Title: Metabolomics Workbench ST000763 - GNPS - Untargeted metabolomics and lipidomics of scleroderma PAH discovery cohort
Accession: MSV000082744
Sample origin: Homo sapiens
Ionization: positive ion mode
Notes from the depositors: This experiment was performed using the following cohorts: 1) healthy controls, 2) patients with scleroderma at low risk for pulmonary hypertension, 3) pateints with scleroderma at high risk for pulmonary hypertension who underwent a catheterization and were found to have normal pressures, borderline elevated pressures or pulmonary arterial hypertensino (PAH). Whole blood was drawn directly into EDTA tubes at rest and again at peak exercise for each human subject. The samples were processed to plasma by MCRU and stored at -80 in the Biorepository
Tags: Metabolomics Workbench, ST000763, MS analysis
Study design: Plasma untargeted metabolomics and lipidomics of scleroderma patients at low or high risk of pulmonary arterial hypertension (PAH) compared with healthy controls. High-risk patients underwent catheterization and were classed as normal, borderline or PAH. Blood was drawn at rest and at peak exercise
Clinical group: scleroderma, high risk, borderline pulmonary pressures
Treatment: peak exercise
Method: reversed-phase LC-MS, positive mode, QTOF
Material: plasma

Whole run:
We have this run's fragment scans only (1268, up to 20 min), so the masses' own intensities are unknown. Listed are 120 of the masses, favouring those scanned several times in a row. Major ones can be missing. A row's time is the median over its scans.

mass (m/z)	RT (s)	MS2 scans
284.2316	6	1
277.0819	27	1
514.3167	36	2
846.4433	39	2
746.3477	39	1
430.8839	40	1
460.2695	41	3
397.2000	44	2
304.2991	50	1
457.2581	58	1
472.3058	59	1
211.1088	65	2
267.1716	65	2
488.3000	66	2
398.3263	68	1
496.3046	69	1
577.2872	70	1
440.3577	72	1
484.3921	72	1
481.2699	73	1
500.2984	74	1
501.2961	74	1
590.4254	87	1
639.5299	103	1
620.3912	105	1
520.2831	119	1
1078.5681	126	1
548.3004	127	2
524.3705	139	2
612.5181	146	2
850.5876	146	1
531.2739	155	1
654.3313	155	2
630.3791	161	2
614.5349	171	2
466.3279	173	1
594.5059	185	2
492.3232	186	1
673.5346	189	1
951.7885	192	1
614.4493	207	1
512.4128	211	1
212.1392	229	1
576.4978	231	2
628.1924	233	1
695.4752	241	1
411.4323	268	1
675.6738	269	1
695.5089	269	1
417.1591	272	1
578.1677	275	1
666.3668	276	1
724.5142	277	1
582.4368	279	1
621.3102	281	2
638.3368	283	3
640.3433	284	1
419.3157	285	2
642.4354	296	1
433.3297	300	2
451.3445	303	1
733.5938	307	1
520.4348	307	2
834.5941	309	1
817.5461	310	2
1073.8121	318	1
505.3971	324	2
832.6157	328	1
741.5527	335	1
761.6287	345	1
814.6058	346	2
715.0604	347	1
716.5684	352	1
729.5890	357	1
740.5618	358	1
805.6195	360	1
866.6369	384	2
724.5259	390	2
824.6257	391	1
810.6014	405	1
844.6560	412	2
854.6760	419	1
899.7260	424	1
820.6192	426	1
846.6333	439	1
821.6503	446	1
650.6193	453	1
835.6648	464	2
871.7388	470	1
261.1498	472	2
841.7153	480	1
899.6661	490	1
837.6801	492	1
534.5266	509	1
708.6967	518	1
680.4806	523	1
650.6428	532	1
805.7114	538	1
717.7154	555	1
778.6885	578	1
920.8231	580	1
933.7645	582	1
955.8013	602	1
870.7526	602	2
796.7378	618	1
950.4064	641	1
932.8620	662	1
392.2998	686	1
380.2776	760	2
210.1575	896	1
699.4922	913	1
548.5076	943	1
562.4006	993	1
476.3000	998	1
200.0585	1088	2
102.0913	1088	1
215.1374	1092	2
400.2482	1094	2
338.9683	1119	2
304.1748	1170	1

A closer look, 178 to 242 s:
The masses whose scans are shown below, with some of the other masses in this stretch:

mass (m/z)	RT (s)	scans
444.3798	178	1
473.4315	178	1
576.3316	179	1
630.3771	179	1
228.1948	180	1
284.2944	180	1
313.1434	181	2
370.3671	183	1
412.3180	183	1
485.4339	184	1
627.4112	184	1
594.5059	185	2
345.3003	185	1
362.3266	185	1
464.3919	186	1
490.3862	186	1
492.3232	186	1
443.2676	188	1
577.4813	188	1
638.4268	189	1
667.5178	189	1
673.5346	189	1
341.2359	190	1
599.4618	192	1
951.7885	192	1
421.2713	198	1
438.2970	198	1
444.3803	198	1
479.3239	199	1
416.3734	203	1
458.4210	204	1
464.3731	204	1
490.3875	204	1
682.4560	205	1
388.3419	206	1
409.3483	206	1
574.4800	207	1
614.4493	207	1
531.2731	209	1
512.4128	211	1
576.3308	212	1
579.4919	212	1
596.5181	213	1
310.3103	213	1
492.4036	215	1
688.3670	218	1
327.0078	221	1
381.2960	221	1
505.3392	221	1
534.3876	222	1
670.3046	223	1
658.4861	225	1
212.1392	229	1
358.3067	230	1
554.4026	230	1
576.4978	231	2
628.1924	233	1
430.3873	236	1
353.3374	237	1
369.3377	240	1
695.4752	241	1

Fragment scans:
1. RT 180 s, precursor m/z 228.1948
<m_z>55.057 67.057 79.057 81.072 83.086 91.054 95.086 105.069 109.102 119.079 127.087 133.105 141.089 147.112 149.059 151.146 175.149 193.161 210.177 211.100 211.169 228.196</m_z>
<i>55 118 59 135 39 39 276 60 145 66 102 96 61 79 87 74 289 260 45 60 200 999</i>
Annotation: Losses from the precursor: NH3 to 211.169. Fragments with one fitting formula: 95.086 C7H11+, 83.086 C6H11+.

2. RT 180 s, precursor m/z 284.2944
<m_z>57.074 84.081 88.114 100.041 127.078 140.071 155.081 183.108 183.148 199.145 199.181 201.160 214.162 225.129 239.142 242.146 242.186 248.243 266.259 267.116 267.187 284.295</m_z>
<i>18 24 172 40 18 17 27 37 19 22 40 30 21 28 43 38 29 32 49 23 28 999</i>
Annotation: Composition C18H38NO+; not identified further.

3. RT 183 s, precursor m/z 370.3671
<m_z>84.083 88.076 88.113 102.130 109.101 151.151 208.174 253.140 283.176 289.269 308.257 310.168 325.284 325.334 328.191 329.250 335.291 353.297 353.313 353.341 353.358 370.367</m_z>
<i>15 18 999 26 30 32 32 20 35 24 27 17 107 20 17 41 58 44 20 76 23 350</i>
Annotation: Composition C23H48NO2+; not identified further. A better scan would help confirm this.
Peak formulas, by exact mass:
- 370.367: C23H48NO2+ (precursor)
- 353.341: C23H45O2+ (NH3 lost)
- 88.113: C5H14N+

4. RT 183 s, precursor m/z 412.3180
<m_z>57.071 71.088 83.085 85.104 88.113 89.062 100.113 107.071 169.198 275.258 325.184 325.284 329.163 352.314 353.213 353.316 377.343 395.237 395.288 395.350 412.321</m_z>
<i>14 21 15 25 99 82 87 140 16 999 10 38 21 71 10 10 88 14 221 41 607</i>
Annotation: Tentative formulas, best first: C22H42N3O4+ 0.75. If right, neutral C22H41N3O4, [M+H]+. Under C22H42N3O4+: fragments: 275.258 C16H35O3+, 107.071 C4H11O3+, 100.113 C6H14N+, 88.113 C5H14N+.

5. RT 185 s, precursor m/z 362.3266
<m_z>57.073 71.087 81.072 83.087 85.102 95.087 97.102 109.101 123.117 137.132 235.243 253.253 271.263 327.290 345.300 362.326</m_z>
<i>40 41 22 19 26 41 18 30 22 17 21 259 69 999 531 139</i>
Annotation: Likely the lipid MG 17:0 (C20H40O4, [M+NH4]+).
Peak formulas, by exact mass:
- 362.326: C20H44NO4+ (precursor)
- 345.300: C20H41O4+ (NH3 lost)
- 327.290: C20H39O3+ (H2O + NH3 lost)
- 271.263: C17H35O2+ (C3H9NO2 lost)
- 253.253: C17H33O+
- 95.087: C7H11+

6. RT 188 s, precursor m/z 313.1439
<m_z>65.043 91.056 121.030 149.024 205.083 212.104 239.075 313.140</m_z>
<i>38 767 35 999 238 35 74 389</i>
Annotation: Composition C19H21O4+; not identified further. A better scan would help confirm this.

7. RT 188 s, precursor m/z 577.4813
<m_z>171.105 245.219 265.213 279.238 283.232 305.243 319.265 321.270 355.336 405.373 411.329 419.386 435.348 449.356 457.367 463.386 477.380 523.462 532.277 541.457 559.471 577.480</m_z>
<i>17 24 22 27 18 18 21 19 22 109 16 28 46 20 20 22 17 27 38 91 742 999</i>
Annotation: Tentative composition C36H65O5+. A better scan would help confirm this.
Chance of each structure for C36H64O5 [M+H]+:
- CC1CC(C)(C)C2CCC3(C)C(CCC4C5(C)CCC(C(C)C(O)CC(O)C(O)C(O)CO)C5CCC43C)C2(C)C1 6%
- CC1CC(C)(C)C2CCC3(C)C(CCC4C5(C)CCC(C(C)CC(O)C(O)C(O)C(O)CO)C5CCC43C)C2(C)C1 3%
- CCOC(O)CC1CCC(C2CCC(C)C3C(O)C4C(C)C5(C)C(O)C(C(C)O)C(C)CC5(C)CC4(C)CC23)CC1 3%
- other 88%
Peak formulas, by exact mass:
- 577.480: C36H65O5+ (precursor)
- 559.471: C36H63O4+ (H2O lost)
- 435.348: C27H47O4+
- 405.373: C27H49O2+

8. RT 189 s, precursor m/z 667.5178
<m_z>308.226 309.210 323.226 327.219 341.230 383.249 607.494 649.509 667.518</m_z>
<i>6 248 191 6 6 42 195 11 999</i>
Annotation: Tentative formulas, best first: C38H72N2O5P+ 0.15.

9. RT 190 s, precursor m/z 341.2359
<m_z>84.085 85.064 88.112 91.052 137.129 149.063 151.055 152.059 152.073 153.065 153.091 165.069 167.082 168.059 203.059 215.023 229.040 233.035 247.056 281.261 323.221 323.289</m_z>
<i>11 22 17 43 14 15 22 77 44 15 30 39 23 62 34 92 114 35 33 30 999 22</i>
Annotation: Probably not a sample metabolite as such: calcium adduct ion, CaC18H37O3+.

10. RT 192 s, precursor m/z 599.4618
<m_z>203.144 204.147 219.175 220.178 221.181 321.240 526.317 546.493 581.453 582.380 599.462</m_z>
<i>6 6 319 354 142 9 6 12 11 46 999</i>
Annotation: Tentative composition C36H64NaO5+. Another ion of the same compound would help confirm this.

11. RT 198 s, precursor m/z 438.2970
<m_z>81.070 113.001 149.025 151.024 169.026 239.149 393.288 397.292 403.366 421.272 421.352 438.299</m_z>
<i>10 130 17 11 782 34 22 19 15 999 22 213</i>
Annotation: Losses from the precursor: NH3 to 421.272. Tentative formulas, best first: C21H45NO6P+ 0.84; C26H41NNaO3+ 0.10. Under C21H45NO6P+: fragments: 421.272 C21H42O6P+, 169.026 C4H10O5P+, 113.001 CH6O4P+.

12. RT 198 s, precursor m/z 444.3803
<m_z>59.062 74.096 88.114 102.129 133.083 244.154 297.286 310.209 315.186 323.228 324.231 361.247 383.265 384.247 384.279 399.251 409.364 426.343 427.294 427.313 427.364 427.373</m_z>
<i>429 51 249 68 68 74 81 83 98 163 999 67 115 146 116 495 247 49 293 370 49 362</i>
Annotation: Fragments with one fitting formula: 102.129 C6H16N+, 74.096 C4H12N+, 59.062 C2H7N2+.

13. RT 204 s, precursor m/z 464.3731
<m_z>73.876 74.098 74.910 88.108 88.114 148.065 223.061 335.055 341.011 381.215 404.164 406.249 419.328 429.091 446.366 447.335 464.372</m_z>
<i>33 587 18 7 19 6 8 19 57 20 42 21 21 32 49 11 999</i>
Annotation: Tentative composition C28H50NO4+. A better scan would help confirm this.

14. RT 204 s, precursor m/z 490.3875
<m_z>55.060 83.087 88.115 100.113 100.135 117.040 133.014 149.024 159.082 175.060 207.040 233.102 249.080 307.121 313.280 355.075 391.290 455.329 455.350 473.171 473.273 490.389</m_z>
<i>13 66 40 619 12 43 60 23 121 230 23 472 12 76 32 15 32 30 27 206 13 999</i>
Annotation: Tentative composition C30H52NO4+.

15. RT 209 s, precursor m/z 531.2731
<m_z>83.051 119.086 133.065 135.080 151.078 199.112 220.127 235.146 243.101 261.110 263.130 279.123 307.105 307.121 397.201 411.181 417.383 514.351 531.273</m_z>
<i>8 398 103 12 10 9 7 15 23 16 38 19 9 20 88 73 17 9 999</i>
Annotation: Tentative composition C33H39O6+. Another ion of the same compound would help confirm this.
Peak formulas, by exact mass:
- 531.273: C33H39O6+ (precursor)
- 411.181: C24H27O6+
- 397.201: C24H29O5+
- 279.123: C15H19O5+
- 263.130: C15H19O4+
- 243.101: C15H15O3+
- 133.065: C9H9O+
- 119.086: C9H11+

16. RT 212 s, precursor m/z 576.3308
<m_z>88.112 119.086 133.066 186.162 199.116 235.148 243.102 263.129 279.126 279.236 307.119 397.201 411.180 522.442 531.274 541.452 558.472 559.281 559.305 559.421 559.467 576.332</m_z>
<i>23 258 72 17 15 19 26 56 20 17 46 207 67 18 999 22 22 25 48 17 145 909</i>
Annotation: Losses from the precursor: C2H7N to 531.274. Fragments with one fitting formula: 119.086 C9H11+. Tentative formulas, best first: C35H46NO6+ 0.44; C28H51NO9P+ 0.20.

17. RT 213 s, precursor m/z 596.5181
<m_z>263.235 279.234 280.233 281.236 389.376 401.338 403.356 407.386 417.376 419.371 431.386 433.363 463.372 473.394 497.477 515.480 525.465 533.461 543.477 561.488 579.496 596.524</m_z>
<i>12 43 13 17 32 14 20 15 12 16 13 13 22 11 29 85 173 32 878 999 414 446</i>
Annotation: Tentative composition C36H70NO5+.
Peak formulas, by exact mass:
- 596.524: C36H70NO5+ (precursor)
- 579.496: C36H67O5+ (NH3 lost)
- 561.488: C36H65O4+ (H2O + NH3 lost)
- 543.477: C36H63O3+ (2 H2O + NH3 lost)
- 525.465: C36H61O2+
- 515.480: C35H63O2+
- 279.234: C18H31O2+

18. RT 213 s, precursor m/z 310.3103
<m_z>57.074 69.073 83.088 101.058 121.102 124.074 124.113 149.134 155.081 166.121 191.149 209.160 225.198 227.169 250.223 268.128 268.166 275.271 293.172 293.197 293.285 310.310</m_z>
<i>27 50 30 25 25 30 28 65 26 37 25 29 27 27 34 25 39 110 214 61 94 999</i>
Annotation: Tentative composition C20H40NO+.

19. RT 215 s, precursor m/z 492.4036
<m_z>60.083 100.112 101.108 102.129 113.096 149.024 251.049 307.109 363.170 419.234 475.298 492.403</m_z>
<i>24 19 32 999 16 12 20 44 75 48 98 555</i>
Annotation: Tentative composition C28H55NNaO4+. Another ion of the same compound would help confirm this.
Peak formulas, by exact mass:
- 492.403: C28H55NNaO4+ (precursor)
- 102.129: C6H16N+

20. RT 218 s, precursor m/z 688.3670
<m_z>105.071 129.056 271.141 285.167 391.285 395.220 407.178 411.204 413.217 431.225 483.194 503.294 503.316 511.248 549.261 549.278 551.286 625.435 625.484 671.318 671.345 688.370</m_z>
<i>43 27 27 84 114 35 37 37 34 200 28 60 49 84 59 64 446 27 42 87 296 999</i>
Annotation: Losses from the precursor: NH3 to 671.345. Fragments with one fitting formula: 129.056 C6H9O3+, 105.071 C8H9+.

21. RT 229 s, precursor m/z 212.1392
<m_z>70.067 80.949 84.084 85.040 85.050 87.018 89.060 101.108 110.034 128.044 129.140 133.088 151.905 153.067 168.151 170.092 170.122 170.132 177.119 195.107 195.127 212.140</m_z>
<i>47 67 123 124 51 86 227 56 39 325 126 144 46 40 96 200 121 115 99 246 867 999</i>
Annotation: Tentative composition C10H18N3O2+. A better scan would help confirm this.

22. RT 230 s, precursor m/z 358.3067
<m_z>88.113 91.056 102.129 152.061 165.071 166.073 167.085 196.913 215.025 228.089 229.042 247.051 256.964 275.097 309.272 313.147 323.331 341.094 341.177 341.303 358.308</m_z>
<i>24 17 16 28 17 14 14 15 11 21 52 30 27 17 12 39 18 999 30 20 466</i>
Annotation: Composition C22H41NNaO+; not identified further. Another ion of the same compound would help confirm this. Some main peaks are unassigned, so the spectrum may be mixed.

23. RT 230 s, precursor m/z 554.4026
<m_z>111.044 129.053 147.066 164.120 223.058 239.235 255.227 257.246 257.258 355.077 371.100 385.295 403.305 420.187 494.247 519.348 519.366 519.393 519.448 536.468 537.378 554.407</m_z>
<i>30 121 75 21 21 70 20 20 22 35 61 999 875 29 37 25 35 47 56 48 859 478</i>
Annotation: Losses from the precursor: NH3 to 537.378. Tentative formulas, best first: C29H57NNaO7+ 0.29.

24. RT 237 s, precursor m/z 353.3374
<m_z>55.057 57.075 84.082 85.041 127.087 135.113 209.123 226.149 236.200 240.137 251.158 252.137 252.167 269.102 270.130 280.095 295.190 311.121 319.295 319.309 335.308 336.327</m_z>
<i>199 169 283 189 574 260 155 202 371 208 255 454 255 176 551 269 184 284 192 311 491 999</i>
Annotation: Fragments with one fitting formula: 85.041 C3H5N2O+, 84.082 C5H10N+. Often a marker: 84.082 (lysine or pipecolate immonium); isomers are possible.

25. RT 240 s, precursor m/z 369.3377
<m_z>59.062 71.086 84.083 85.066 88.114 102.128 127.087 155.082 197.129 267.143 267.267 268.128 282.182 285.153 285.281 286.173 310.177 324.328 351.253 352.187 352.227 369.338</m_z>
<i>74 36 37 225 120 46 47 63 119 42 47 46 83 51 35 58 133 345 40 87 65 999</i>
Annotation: Fragments with one fitting formula: 127.087 C6H11N2O+, 102.128 C6H16N+, 85.066 C5H9O+, 71.086 C5H11+.

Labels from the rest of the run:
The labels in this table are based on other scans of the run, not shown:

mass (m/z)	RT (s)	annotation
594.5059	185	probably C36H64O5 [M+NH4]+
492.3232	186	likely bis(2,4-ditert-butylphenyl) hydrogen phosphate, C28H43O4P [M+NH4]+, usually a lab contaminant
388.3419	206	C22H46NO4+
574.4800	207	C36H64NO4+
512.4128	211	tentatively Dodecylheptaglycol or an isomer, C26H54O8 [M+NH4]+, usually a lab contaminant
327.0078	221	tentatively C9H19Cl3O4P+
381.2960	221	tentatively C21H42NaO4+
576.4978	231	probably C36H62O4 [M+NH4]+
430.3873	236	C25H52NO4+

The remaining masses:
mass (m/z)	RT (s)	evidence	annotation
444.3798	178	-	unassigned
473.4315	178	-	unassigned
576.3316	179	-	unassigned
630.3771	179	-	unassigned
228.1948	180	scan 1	unassigned
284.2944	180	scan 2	probably C18H38NO+
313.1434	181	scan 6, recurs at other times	probably C19H21O4+ (perhaps background, or a peak's tail)
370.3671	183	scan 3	probably C23H48NO2+
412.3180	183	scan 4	unassigned
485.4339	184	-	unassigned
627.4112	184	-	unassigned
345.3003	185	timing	probably [M+H]+ of the molecule that gives 362.3266 (likely MG 17:0)
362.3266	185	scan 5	likely MG 17:0, C20H40O4 [M+NH4]+
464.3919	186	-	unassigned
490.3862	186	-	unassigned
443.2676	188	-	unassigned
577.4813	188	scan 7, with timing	probably [M+H]+ of the molecule that gives 594.5059 (C36H64O5)
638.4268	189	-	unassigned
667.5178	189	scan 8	unassigned
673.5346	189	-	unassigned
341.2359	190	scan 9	probably a calcium adduct ion
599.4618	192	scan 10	tentatively C36H64NaO5+
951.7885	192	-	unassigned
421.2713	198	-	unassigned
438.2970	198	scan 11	unassigned
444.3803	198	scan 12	unassigned
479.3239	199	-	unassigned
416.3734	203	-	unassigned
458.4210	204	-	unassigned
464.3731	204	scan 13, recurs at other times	tentatively C28H50NO4+ (perhaps background, or a peak's tail)
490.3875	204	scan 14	tentatively C30H52NO4+
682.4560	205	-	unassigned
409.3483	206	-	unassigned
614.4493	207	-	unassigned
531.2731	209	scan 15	tentatively C33H39O6+
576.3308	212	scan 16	unassigned
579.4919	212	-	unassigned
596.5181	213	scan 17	tentatively C36H70NO5+
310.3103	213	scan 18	tentatively C20H40NO+
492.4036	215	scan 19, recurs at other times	tentatively C28H55NNaO4+ (perhaps background, or a peak's tail)
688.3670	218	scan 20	unassigned
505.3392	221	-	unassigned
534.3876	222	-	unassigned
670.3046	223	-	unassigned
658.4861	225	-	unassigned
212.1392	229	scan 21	tentatively C10H18N3O2+
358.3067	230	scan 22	probably C22H41NNaO+ (the spectrum may be mixed)
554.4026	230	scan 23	unassigned
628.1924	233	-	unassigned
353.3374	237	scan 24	unassigned
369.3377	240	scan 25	unassigned
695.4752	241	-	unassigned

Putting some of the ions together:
- At 185 s, 2 masses probably come from one molecule, C36H64O5: 594.5059 [M+NH4]+ and 577.4813 [M+H]+.
- At 185 s, 2 masses probably come from one molecule, likely MG 17:0 (C20H40O4): 362.3266 [M+NH4]+ and 345.3003 [M+H]+.